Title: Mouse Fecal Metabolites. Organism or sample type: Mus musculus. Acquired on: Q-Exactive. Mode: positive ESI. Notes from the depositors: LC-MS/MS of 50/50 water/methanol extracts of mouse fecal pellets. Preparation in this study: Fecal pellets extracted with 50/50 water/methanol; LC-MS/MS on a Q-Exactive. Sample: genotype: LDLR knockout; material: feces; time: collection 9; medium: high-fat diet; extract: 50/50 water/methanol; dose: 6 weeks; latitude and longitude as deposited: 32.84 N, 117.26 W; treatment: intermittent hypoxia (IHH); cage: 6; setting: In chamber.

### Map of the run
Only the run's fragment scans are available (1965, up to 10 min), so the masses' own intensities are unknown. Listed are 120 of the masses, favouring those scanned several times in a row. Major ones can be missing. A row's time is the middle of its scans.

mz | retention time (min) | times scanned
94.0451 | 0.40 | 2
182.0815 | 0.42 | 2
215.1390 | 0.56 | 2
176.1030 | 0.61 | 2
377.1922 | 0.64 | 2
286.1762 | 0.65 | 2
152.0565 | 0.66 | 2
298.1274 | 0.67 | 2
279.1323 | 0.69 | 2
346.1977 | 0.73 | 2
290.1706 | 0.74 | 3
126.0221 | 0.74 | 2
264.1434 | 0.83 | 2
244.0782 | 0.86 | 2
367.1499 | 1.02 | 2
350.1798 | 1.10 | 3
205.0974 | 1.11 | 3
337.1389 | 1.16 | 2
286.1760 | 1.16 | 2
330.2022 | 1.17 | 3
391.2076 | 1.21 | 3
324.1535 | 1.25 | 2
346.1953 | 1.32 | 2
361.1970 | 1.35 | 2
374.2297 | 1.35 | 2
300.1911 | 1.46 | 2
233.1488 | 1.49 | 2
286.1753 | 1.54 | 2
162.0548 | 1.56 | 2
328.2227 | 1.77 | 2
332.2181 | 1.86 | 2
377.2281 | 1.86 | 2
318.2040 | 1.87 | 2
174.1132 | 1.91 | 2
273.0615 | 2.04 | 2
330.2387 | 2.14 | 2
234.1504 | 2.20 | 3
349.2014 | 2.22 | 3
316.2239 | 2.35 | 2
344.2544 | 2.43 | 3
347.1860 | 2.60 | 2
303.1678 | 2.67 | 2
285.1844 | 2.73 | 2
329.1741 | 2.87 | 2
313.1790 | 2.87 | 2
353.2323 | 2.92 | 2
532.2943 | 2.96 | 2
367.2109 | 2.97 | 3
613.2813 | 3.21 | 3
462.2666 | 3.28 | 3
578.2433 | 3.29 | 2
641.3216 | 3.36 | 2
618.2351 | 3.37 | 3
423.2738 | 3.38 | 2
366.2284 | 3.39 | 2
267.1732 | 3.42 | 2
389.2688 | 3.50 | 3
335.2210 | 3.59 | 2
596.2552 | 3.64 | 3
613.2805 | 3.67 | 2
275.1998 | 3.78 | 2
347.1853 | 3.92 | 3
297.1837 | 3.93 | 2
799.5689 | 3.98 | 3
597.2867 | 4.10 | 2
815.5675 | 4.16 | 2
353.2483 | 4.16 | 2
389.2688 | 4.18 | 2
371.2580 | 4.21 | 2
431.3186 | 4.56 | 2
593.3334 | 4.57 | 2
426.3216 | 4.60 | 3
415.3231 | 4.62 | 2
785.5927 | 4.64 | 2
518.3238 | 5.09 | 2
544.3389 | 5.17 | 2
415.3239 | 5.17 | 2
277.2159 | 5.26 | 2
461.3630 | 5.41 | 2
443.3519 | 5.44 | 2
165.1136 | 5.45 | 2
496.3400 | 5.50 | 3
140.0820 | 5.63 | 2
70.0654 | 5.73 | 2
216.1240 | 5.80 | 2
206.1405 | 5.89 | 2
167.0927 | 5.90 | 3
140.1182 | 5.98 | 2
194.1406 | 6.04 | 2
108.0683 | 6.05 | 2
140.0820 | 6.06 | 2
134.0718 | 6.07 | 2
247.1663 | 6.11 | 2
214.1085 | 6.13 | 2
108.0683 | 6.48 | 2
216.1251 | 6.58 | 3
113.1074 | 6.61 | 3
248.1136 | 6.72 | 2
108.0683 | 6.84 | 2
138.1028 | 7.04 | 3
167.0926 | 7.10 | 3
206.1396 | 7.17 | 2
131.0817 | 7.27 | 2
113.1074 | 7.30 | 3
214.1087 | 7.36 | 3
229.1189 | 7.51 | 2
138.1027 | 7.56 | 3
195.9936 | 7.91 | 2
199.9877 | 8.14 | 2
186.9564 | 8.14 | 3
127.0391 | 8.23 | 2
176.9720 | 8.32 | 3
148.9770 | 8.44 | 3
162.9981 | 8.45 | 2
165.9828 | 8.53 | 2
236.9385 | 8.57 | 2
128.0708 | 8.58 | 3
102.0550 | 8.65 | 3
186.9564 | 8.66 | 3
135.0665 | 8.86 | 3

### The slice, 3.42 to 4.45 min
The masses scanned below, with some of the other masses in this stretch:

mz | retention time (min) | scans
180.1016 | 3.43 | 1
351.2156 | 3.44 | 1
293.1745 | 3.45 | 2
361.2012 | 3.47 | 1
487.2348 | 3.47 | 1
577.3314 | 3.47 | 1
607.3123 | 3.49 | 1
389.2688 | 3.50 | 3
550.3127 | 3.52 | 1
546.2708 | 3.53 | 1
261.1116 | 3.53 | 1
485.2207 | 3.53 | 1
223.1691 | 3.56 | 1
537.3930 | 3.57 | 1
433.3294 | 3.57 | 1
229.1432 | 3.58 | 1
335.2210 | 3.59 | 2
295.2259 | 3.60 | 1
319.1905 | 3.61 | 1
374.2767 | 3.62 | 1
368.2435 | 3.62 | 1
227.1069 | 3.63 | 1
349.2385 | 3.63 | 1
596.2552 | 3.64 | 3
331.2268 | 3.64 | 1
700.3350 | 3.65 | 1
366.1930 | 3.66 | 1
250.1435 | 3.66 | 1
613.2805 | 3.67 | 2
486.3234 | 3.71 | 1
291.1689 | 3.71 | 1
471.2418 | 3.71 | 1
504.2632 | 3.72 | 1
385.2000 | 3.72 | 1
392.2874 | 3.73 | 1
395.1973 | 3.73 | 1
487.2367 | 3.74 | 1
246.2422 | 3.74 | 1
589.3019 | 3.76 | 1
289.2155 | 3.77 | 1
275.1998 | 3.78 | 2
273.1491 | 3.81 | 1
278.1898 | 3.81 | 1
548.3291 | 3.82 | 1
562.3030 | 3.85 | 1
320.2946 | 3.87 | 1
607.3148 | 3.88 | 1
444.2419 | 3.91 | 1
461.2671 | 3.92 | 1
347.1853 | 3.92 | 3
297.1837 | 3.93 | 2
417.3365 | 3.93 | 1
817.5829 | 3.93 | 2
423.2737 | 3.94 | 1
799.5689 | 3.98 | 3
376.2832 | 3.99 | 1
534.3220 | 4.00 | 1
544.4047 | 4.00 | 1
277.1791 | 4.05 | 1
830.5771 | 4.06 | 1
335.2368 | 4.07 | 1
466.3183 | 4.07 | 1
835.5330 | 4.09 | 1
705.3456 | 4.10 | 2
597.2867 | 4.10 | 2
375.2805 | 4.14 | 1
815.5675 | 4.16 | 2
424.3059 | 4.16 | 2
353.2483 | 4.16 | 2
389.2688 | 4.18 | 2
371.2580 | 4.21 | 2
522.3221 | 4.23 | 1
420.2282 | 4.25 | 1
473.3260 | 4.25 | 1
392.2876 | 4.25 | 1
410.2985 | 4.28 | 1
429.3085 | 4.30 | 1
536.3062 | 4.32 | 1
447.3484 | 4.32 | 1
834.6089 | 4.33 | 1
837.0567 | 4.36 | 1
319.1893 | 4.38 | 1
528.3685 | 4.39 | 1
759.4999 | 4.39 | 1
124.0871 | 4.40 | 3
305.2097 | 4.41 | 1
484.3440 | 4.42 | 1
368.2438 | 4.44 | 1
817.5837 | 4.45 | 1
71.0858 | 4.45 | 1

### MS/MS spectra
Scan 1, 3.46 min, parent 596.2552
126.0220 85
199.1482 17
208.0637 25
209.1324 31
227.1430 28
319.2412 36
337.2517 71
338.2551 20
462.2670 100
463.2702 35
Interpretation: Tentatively 3-Sulfocholyltaurine, CC(CCC(=O)NCCS(=O)(=O)O)C1CCC2C3C(O)CC4CC(OS(=O)(=O)O)CCC4(C)C3CC(O)C12C or a related isomer (C26H45NO10S2, [M+H]+).
Chance of each structure for C26H45NO10S2 [M+H]+: 3-Sulfocholyltaurine, CC(CCC(=O)NCCS(=O)(=O)O)C1CCC2C3C(O)CC4CC(OS(=O)(=O)O)CCC4(C)C3CC(O)C12C (0.40) | CC(CCC(=O)NCCS(=O)(=O)O)C1CCC2C3C(OS(=O)(=O)O)CC4CC(O)CCC4(C)C3CC(O)C12C (0.13) | CC(CCC(=O)NCCS(=O)(=O)O)C1CCC2C3C(OS(=O)(=O)O)C(O)C4CC(O)CCC4(C)C3CCC12C (0.06) | not listed (0.41)
Peaks: m/z 337.2517 C24H33O+ | m/z 319.2412 C24H31+ | m/z 227.1430 C16H19O+ | m/z 209.1324 C16H17+ | m/z 208.0637 C7H14NO4S+ | m/z 199.1482 C15H19+ | m/z 126.0220 C2H8NO3S+

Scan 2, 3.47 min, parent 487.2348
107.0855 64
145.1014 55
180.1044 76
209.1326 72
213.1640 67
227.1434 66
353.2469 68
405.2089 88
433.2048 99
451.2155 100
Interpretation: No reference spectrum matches. No formula scored well. Losses from the precursor: 2 H2O to 451.2155, 3 H2O to 433.2048. Low-mass fragments fit 145.1014 C11H13+, 107.0855 C8H11+.

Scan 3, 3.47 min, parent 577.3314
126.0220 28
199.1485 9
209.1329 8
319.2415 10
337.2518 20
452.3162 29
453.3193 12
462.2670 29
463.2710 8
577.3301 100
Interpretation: Tentative composition C31H49N2O6S+. Likely class: Steroids and steroid derivatives.
Peaks: m/z 577.3301 C31H49N2O6S+ (precursor) | m/z 452.3162 C29H42NO3+ | m/z 199.1485 C15H19+ | m/z 126.0220 C2H8NO3S+

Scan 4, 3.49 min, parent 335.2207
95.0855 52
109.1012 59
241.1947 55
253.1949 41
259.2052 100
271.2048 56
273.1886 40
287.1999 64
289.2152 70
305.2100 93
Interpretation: C20H31O4+; most likely C20H30O4 as [M+H]+. No structure assigned.
Peaks: m/z 305.2100 C19H29O3+ (loss of CH2O) | m/z 289.2152 C19H29O2+ (loss of CH2O2) | m/z 287.1999 C19H27O2+ (loss of CH4O2) | m/z 271.2048 C19H27O+ (loss of CH2O2 + H2O) | m/z 259.2052 C18H27O+ (loss of C2H4O3) | m/z 253.1949 C19H25+ | m/z 241.1947 C18H25+ (loss of C2H6O4) | m/z 109.1012 C8H13+ | m/z 95.0855 C7H11+

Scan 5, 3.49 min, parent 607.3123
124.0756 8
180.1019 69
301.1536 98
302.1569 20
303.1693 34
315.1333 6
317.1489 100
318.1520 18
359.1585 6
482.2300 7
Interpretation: C33H43N4O7+; most likely C33H42N4O7 as [M+H]+. No structure assigned. Likely class: Tetrapyrroles and derivatives.
Peaks: m/z 317.1489 C17H21N2O4+ | m/z 315.1333 C17H19N2O4+ | m/z 303.1693 C17H23N2O3+ | m/z 301.1536 C17H21N2O3+ | m/z 180.1019 C10H14NO2+ | m/z 124.0756 C7H10NO+

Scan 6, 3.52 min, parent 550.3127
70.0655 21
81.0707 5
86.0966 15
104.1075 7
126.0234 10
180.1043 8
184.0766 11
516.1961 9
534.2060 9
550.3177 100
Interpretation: A weak lead: PC 18:1;O2, C26H50NO10P, [M+H-H2O]+. This scan alone may not settle the call.
Peaks: m/z 550.3177 C26H49NO9P+ (precursor) | m/z 184.0766 C12H10NO+ | m/z 104.1075 C5H14NO+ | m/z 86.0966 C5H12N+ | m/z 81.0707 C6H9+ | m/z 70.0655 C4H8N+

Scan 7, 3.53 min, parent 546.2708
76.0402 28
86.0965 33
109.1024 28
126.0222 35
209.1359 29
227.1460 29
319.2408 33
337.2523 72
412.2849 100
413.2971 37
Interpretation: Ion formula C26H44NO9S+; adduct and structure open. Likely class: Steroids and steroid derivatives.
Peaks: m/z 337.2523 C24H33O+ | m/z 319.2408 C24H31+ | m/z 227.1460 C13H23OS+ | m/z 209.1359 C13H21S+ | m/z 126.0222 C2H8NO3S+ | m/z 86.0965 C5H12N+ | m/z 76.0402 C2H6NO2+

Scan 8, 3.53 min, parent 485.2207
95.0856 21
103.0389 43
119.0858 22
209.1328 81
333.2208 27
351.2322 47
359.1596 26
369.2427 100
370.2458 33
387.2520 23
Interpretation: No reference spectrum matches. No formula scored well. Low-mass fragments fit 119.0858 C9H11+, 103.0389 C4H7O3+, 95.0856 C7H11+.

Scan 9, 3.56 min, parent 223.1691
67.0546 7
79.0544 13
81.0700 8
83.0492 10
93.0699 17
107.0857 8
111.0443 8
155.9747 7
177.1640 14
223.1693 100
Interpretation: C14H23O2+; most likely C14H22O2 as [M+H]+. No structure assigned.
Peaks: m/z 223.1693 C14H23O2+ (precursor) | m/z 177.1640 C13H21+ (loss of CH2O2) | m/z 111.0443 C6H7O2+ | m/z 107.0857 C8H11+ | m/z 93.0699 C7H9+ | m/z 83.0492 C5H7O+ | m/z 81.0700 C6H9+ | m/z 79.0544 C6H7+ | m/z 67.0546 C5H7+

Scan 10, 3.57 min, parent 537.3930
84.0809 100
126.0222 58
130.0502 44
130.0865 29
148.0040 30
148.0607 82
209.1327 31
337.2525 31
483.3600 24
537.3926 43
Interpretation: Tentative composition C30H53N2O6+.
Chance of each structure for C30H52N2O6 [M+H]+: Lys-CA, CC(CCC(=O)NC(CCCCN)C(=O)O)C1CCC2C3C(O)CC4CC(O)CCC4(C)C3CC(O)C12C (0.07) | Lys-bMCA, CC(CCC(=O)NC(CCCCN)C(=O)O)C1CCC2C3C(O)C(O)C4CC(O)CCC4(C)C3CCC12C (in silico) (0.07) | not listed (0.86)
Peaks: m/z 537.3926 C30H53N2O6+ (precursor) | m/z 483.3600 C30H47N2O3+ (loss of 3 H2O) | m/z 209.1327 C16H17+ | m/z 148.0607 C5H10NO4+ | m/z 130.0865 C6H12NO2+ | m/z 130.0502 C5H8NO3+ | m/z 84.0809 C5H10N+

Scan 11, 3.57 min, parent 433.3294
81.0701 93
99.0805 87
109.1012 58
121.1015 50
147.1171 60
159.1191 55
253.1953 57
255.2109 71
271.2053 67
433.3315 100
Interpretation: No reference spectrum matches. No formula scored well. Low-mass fragments fit 147.1171 C11H15+, 121.1015 C9H13+, 109.1012 C8H13+, 81.0701 C6H9+.

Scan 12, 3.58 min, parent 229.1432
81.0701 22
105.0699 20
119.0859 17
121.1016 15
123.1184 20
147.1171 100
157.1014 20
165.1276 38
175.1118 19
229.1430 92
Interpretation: Likely the lipid FA 12:2;O2 (C12H20O4, [M+H]+).
Peaks: m/z 229.1430 C12H21O4+ (precursor) | m/z 175.1118 C12H15O+ (loss of 3 H2O) | m/z 165.1276 C11H17O+ (loss of CH2O2 + H2O) | m/z 157.1014 C12H13+ | m/z 147.1171 C11H15+ | m/z 121.1016 C9H13+ | m/z 119.0859 C9H11+ | m/z 105.0699 C8H9+ | m/z 81.0701 C6H9+

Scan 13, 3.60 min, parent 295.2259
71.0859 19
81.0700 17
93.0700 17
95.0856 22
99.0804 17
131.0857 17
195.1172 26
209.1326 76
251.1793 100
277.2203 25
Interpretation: Ion formula C18H31O3+; adduct and structure open. Much of the strong signal is not assigned to this ion.

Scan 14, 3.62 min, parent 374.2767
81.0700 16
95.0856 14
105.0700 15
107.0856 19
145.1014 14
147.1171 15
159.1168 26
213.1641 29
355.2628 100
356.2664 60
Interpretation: Ion formula C24H37O3+; adduct and structure open. The selected precursor is its M+1 isotope peak.

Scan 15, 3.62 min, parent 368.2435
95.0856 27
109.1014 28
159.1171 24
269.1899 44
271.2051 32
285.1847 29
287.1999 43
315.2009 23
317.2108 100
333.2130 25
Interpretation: C20H34NO5+; most likely C20H30O5 as [M+NH4]+. No structure assigned.
Peaks: m/z 287.1999 C19H27O2+ | m/z 285.1847 C19H25O2+ | m/z 271.2051 C19H27O+ | m/z 269.1899 C19H25O+ | m/z 159.1171 C12H15+ | m/z 109.1014 C8H13+ | m/z 95.0856 C7H11+

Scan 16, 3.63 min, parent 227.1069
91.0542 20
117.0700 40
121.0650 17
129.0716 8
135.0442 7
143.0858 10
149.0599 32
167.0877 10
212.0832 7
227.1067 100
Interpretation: [M+H]+ of C15H14O2; best candidate, uncertain: Pinosylvin methyl ether, COc1cc(O)cc(C=Cc2ccccc2)c1.
Chance of each structure for C15H14O2 [M+H]+: Pinosylvin methyl ether, COc1cc(O)cc(C=Cc2ccccc2)c1 (0.65) | C=C1C(OC)=CC(=O)C1C=Cc1ccccc1 (0.04) | 5-methoxy-2-[(E)-2-phenylethenyl]phenol, COc1ccc(C=Cc2ccccc2)c(O)c1 (0.03) | not listed (0.28)
Peaks: m/z 227.1067 C15H15O2+ (precursor) | m/z 212.0832 C14H12O2+• | m/z 149.0599 C9H9O2+ (loss of C6H6) | m/z 143.0858 C11H11+ (loss of C4H4O2) | m/z 135.0442 C8H7O2+ (loss of C7H8) | m/z 121.0650 C8H9O+ | m/z 117.0700 C9H9+ | m/z 91.0542 C7H7+

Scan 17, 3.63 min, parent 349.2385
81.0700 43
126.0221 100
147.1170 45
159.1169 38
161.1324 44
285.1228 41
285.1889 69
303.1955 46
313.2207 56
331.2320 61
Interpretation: C21H33O4+; most likely C21H32O4 as [M+H]+. No structure assigned.
Chance of each structure for C21H32O4 [M+H]+: Alfadolone, CC12CC(=O)C3C(CCC4CC(O)CCC43C)C1CCC2C(=O)CO (0.38) | CC(=O)C1(O)CCC2C3CCC4CC(O)CCC4(C)C3C(=O)CC21C (0.10) | not listed (0.52)
Peaks: m/z 303.1955 C19H27O3+ (loss of C2H6O) | m/z 161.1324 C12H17+ | m/z 159.1169 C12H15+ | m/z 147.1170 C11H15+ | m/z 81.0700 C6H9+

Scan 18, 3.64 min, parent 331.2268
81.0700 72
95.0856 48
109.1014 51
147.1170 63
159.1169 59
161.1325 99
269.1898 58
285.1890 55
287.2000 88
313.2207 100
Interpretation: Comes out with scan 17, and together they fit one molecule, C21H32O4, as [M+H]+ there and [M+H-H2O]+ here. Without that clue: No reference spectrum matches. No formula scored well. Low-mass fragments fit 161.1325 C12H17+, 159.1169 C12H15+, 147.1170 C11H15+, 109.1014 C8H13+, 95.0856 C7H11+, 81.0700 C6H9+.

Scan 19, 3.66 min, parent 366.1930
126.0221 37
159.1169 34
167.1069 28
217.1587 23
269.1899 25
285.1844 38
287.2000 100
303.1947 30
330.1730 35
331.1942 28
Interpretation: Ion formula C16H32NO6S+; adduct and structure open. This scan alone may not settle the call. Much of the strong signal is not assigned to this ion.

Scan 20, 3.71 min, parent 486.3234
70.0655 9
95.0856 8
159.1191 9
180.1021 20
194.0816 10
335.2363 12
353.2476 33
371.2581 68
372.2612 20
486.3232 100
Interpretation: Tentative composition C29H44NO5+.
Peaks: m/z 486.3232 C29H44NO5+ (precursor) | m/z 371.2581 C24H35O3+ | m/z 353.2476 C24H33O2+ | m/z 335.2363 C24H31O+ | m/z 194.0816 C10H12NO3+ | m/z 180.1021 C10H14NO2+ | m/z 95.0856 C7H11+ | m/z 70.0655 C4H8N+

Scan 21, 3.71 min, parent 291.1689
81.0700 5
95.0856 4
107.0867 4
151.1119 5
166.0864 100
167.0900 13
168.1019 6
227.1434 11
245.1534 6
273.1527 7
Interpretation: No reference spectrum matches. Formula candidates: C16H23N2O3+ 0.11.

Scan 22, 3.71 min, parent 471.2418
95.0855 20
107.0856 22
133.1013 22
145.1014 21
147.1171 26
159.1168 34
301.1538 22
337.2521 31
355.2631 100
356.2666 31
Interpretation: Tentative composition C24H39O7S+. Likely class: Steroids and steroid derivatives.
Peaks: m/z 159.1168 C12H15+ | m/z 147.1171 C11H15+ | m/z 145.1014 C11H13+ | m/z 133.1013 C10H13+ | m/z 107.0856 C8H11+ | m/z 95.0855 C7H11+

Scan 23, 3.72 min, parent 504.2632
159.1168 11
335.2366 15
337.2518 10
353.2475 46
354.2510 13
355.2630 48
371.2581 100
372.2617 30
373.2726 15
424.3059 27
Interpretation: Ion formula C24H42NO8S+; adduct and structure open. This scan alone may not settle the call.

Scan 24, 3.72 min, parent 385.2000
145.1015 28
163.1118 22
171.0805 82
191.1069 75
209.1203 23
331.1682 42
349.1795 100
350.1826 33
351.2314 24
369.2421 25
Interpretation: Tentative composition C23H29O5+.
Peaks: m/z 349.1795 C23H25O3+ (loss of 2 H2O) | m/z 331.1682 C23H23O2+ (loss of 3 H2O) | m/z 191.1069 C12H15O2+ | m/z 171.0805 C12H11O+ | m/z 163.1118 C11H15O+ | m/z 145.1015 C11H13+

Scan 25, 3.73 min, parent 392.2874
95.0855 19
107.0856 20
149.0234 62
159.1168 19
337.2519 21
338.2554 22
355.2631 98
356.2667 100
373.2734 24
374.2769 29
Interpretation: Ion formula C24H39O4+; adduct and structure open. Likely class: Steroids and steroid derivatives. The selected precursor is its M+1 isotope peak.

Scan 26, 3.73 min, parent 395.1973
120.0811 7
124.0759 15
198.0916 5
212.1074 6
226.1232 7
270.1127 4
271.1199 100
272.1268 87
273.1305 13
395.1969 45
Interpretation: Tentative composition C23H27N2O4+.
Peaks: m/z 395.1969 C23H27N2O4+ (precursor) | m/z 272.1268 C16H18NO3+ | m/z 271.1199 C16H17NO3+• | m/z 270.1127 C16H16NO3+ | m/z 226.1232 C15H16NO+ | m/z 212.1074 C14H14NO+ | m/z 198.0916 C13H12NO+ | m/z 124.0759 C7H10NO+ | m/z 120.0811 C8H10N+

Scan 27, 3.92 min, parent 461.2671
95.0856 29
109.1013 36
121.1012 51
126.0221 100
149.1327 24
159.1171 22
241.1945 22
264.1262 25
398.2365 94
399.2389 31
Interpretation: Ion formula C22H41N2O6S+; adduct and structure open. Another ion of the same compound would help confirm this.
Peaks: m/z 398.2365 C21H36NO4S+ (loss of CH5NO2) | m/z 264.1262 C11H22NO4S+ | m/z 241.1945 C18H25+ | m/z 159.1171 C12H15+ | m/z 149.1327 C11H17+ | m/z 126.0221 C2H8NO3S+ | m/z 121.1012 C9H13+ | m/z 109.1013 C8H13+ | m/z 95.0856 C7H11+

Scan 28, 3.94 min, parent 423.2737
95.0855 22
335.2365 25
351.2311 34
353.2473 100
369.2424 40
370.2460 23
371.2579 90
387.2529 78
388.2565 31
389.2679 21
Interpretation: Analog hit: 3alpha,6beta,7beta,12alpha-Tetrahydroxy-5beta-cholan-24-oic Acid | CC(CCC(=O)O)C1CCC2C3C(O)C(O)C4CC(O)CCC4(C)C3CC(O)C12C | [M+H-2H2O]+ | delta +34.0055 | +H2O2. Ion formula C24H39O6+. The scaffold is a hypothesis.
Peaks: m/z 387.2529 C24H35O4+ (loss of 2 H2O) | m/z 369.2424 C24H33O3+ (loss of 3 H2O) | m/z 351.2311 C24H31O2+ | m/z 95.0855 C7H11+

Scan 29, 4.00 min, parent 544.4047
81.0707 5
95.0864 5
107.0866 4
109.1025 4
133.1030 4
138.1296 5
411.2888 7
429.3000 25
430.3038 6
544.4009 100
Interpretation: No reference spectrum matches. No formula scored well. Low-mass fragments fit 107.0866 C8H11+, 95.0864 C7H11+, 81.0707 C6H9+.

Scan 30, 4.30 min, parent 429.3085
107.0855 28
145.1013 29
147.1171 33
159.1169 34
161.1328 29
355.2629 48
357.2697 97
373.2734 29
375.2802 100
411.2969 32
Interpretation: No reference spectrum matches. No formula scored well. Losses from the precursor: H2O to 411.2969. Low-mass fragments fit 161.1328 C12H17+, 159.1169 C12H15+, 147.1171 C11H15+, 145.1013 C11H13+, 107.0855 C8H11+.

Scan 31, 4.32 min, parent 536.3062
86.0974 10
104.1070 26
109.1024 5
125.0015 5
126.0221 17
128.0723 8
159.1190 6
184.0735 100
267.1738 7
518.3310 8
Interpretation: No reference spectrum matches. No formula scored well. Low-mass fragments fit 104.1070 C5H14NO+, 86.0974 C5H12N+. Possible markers: 104.1070 (choline).

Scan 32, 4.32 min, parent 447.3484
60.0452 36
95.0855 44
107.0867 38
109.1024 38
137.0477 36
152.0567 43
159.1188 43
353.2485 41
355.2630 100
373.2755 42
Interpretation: Tentative composition C28H47O4+. This scan alone may not settle the call. Much of the strong signal is not assigned to this ion.

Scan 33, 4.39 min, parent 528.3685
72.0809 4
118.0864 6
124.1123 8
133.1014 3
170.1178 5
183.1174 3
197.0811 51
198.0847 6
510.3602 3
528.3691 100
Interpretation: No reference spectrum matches. No formula scored well. Low-mass fragments fit 133.1014 C10H13+, 124.1123 C8H14N+, 118.0864 C5H12NO2+, 72.0809 C4H10N+.

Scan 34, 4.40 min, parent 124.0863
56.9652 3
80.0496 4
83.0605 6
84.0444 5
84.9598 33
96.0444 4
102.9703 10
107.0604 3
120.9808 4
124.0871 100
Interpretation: Ion formula C6H10N3+; adduct and structure open. May be an in-source fragment.

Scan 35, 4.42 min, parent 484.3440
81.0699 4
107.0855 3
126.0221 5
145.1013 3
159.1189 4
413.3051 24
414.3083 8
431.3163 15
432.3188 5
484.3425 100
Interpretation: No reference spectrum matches. No formula scored well. Low-mass fragments fit 145.1013 C11H13+, 107.0855 C8H11+, 81.0699 C6H9+.

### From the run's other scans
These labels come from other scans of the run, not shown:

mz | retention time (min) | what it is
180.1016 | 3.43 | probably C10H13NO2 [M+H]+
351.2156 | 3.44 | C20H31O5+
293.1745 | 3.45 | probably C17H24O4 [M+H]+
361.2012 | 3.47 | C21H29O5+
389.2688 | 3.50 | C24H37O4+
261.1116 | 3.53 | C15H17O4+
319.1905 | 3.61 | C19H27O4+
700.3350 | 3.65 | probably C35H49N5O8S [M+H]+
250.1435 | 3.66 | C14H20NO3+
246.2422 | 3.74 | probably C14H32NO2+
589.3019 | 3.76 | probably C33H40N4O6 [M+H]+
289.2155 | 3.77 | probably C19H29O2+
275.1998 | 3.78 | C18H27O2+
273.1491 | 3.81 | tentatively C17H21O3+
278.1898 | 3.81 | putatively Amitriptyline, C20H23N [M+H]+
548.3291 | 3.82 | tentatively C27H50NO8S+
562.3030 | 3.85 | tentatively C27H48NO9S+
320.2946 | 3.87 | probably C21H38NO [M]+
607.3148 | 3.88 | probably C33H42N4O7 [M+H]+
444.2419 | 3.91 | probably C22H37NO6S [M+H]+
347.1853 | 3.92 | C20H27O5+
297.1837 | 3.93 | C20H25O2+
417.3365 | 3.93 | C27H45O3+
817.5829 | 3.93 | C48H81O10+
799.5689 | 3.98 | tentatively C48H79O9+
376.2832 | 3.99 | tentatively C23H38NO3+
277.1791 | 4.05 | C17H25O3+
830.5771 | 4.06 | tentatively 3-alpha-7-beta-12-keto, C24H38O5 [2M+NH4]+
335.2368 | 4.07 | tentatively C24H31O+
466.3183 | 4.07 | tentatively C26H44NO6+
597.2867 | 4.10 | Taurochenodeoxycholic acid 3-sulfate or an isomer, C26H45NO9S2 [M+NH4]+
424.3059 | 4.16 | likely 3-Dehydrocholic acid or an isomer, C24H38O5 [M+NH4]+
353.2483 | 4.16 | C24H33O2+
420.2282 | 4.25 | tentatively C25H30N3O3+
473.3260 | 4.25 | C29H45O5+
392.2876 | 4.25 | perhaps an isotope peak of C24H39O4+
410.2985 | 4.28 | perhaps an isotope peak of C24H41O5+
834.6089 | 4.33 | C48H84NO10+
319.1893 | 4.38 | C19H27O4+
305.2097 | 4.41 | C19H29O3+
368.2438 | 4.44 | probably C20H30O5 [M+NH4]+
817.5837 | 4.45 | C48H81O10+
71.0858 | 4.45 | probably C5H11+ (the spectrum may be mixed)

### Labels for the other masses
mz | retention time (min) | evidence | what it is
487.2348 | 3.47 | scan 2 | unassigned
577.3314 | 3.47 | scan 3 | tentatively C31H49N2O6S+
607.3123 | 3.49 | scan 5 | probably C33H42N4O7 [M+H]+
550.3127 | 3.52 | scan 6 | tentatively PC 18:1;O2, C26H50NO10P [M+H-H2O]+
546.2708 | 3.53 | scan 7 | C26H44NO9S+
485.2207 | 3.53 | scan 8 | unassigned
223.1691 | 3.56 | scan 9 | probably C14H22O2 [M+H]+
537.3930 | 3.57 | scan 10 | tentatively C30H53N2O6+
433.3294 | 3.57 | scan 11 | unassigned
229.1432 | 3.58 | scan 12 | likely FA 12:2;O2, C12H20O4 [M+H]+
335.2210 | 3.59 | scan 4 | probably C20H30O4 [M+H]+
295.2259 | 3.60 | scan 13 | probably C18H31O3+ (the spectrum may be mixed)
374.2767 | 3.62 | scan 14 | perhaps an isotope peak of C24H37O3+
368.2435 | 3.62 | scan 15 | probably C20H30O5 [M+NH4]+
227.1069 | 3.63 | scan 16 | tentatively Pinosylvin methyl ether, C15H14O2 [M+H]+
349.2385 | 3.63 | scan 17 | probably C21H32O4 [M+H]+
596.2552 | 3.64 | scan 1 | tentatively 3-Sulfocholyltaurine or an isomer, C26H45NO10S2 [M+H]+
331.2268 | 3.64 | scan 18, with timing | probably [M+H-H2O]+ of the molecule that gives 349.2385 (C21H32O4)
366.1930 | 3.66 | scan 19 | probably C16H32NO6S+ (the spectrum may be mixed)
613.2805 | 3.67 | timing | probably [M+NH4]+ of the molecule that gives 596.2552 (tentatively 3-Sulfocholyltaurine or an isomer)
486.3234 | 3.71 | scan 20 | tentatively C29H44NO5+
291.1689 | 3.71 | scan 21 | unassigned
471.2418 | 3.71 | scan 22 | tentatively C24H39O7S+
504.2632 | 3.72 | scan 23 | probably C24H42NO8S+
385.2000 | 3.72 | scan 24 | tentatively C23H29O5+
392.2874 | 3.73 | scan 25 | perhaps an isotope peak of C24H39O4+
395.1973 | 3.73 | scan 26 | tentatively C23H27N2O4+
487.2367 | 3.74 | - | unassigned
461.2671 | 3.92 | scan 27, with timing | probably [M+NH4]+ of the molecule that gives 444.2419 (C22H37NO6S)
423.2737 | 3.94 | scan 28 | C24H39O6+
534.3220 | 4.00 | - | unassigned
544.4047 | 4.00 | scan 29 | unassigned
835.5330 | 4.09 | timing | probably [2M+Na]+ of the molecule that gives 424.3059 (likely 3-Dehydrocholic acid or an isomer)
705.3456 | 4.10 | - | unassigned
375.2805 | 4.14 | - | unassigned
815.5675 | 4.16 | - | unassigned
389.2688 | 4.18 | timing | probably [M+H-H2O]+ of the molecule that gives 424.3059 (likely 3-Dehydrocholic acid or an isomer)
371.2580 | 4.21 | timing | probably [M+H-2H2O]+ of the molecule that gives 424.3059 (likely 3-Dehydrocholic acid or an isomer)
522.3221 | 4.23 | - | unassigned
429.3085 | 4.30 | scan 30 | unassigned
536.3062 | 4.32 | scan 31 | unassigned
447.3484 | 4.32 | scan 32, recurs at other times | tentatively C28H47O4+ (the spectrum may be mixed) (perhaps background, or a peak's tail)
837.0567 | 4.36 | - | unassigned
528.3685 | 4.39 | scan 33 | unassigned
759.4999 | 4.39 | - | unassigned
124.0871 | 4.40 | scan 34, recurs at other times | probably C6H10N3+ (perhaps background, or a peak's tail)
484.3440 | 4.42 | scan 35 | unassigned

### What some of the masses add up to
- At 3.63 min, 2 masses probably come from one molecule, C21H32O4: 349.2385 [M+H]+ and 331.2268 [M+H-H2O]+.
- At 3.64 min, 2 masses probably come from one molecule, tentatively 3-Sulfocholyltaurine or an isomer (C26H45NO10S2): 596.2552 [M+H]+ and 613.2805 [M+NH4]+.
- At 3.91 min, 2 masses probably come from one molecule, C22H37NO6S: 444.2419 [M+H]+ and 461.2671 [M+NH4]+.
- At 4.16 min, 4 masses probably come from one molecule, likely 3-Dehydrocholic acid or an isomer (C24H38O5): 424.3059 [M+NH4]+, 389.2688 [M+H-H2O]+, 371.2580 [M+H-2H2O]+ and 835.5330 [2M+Na]+.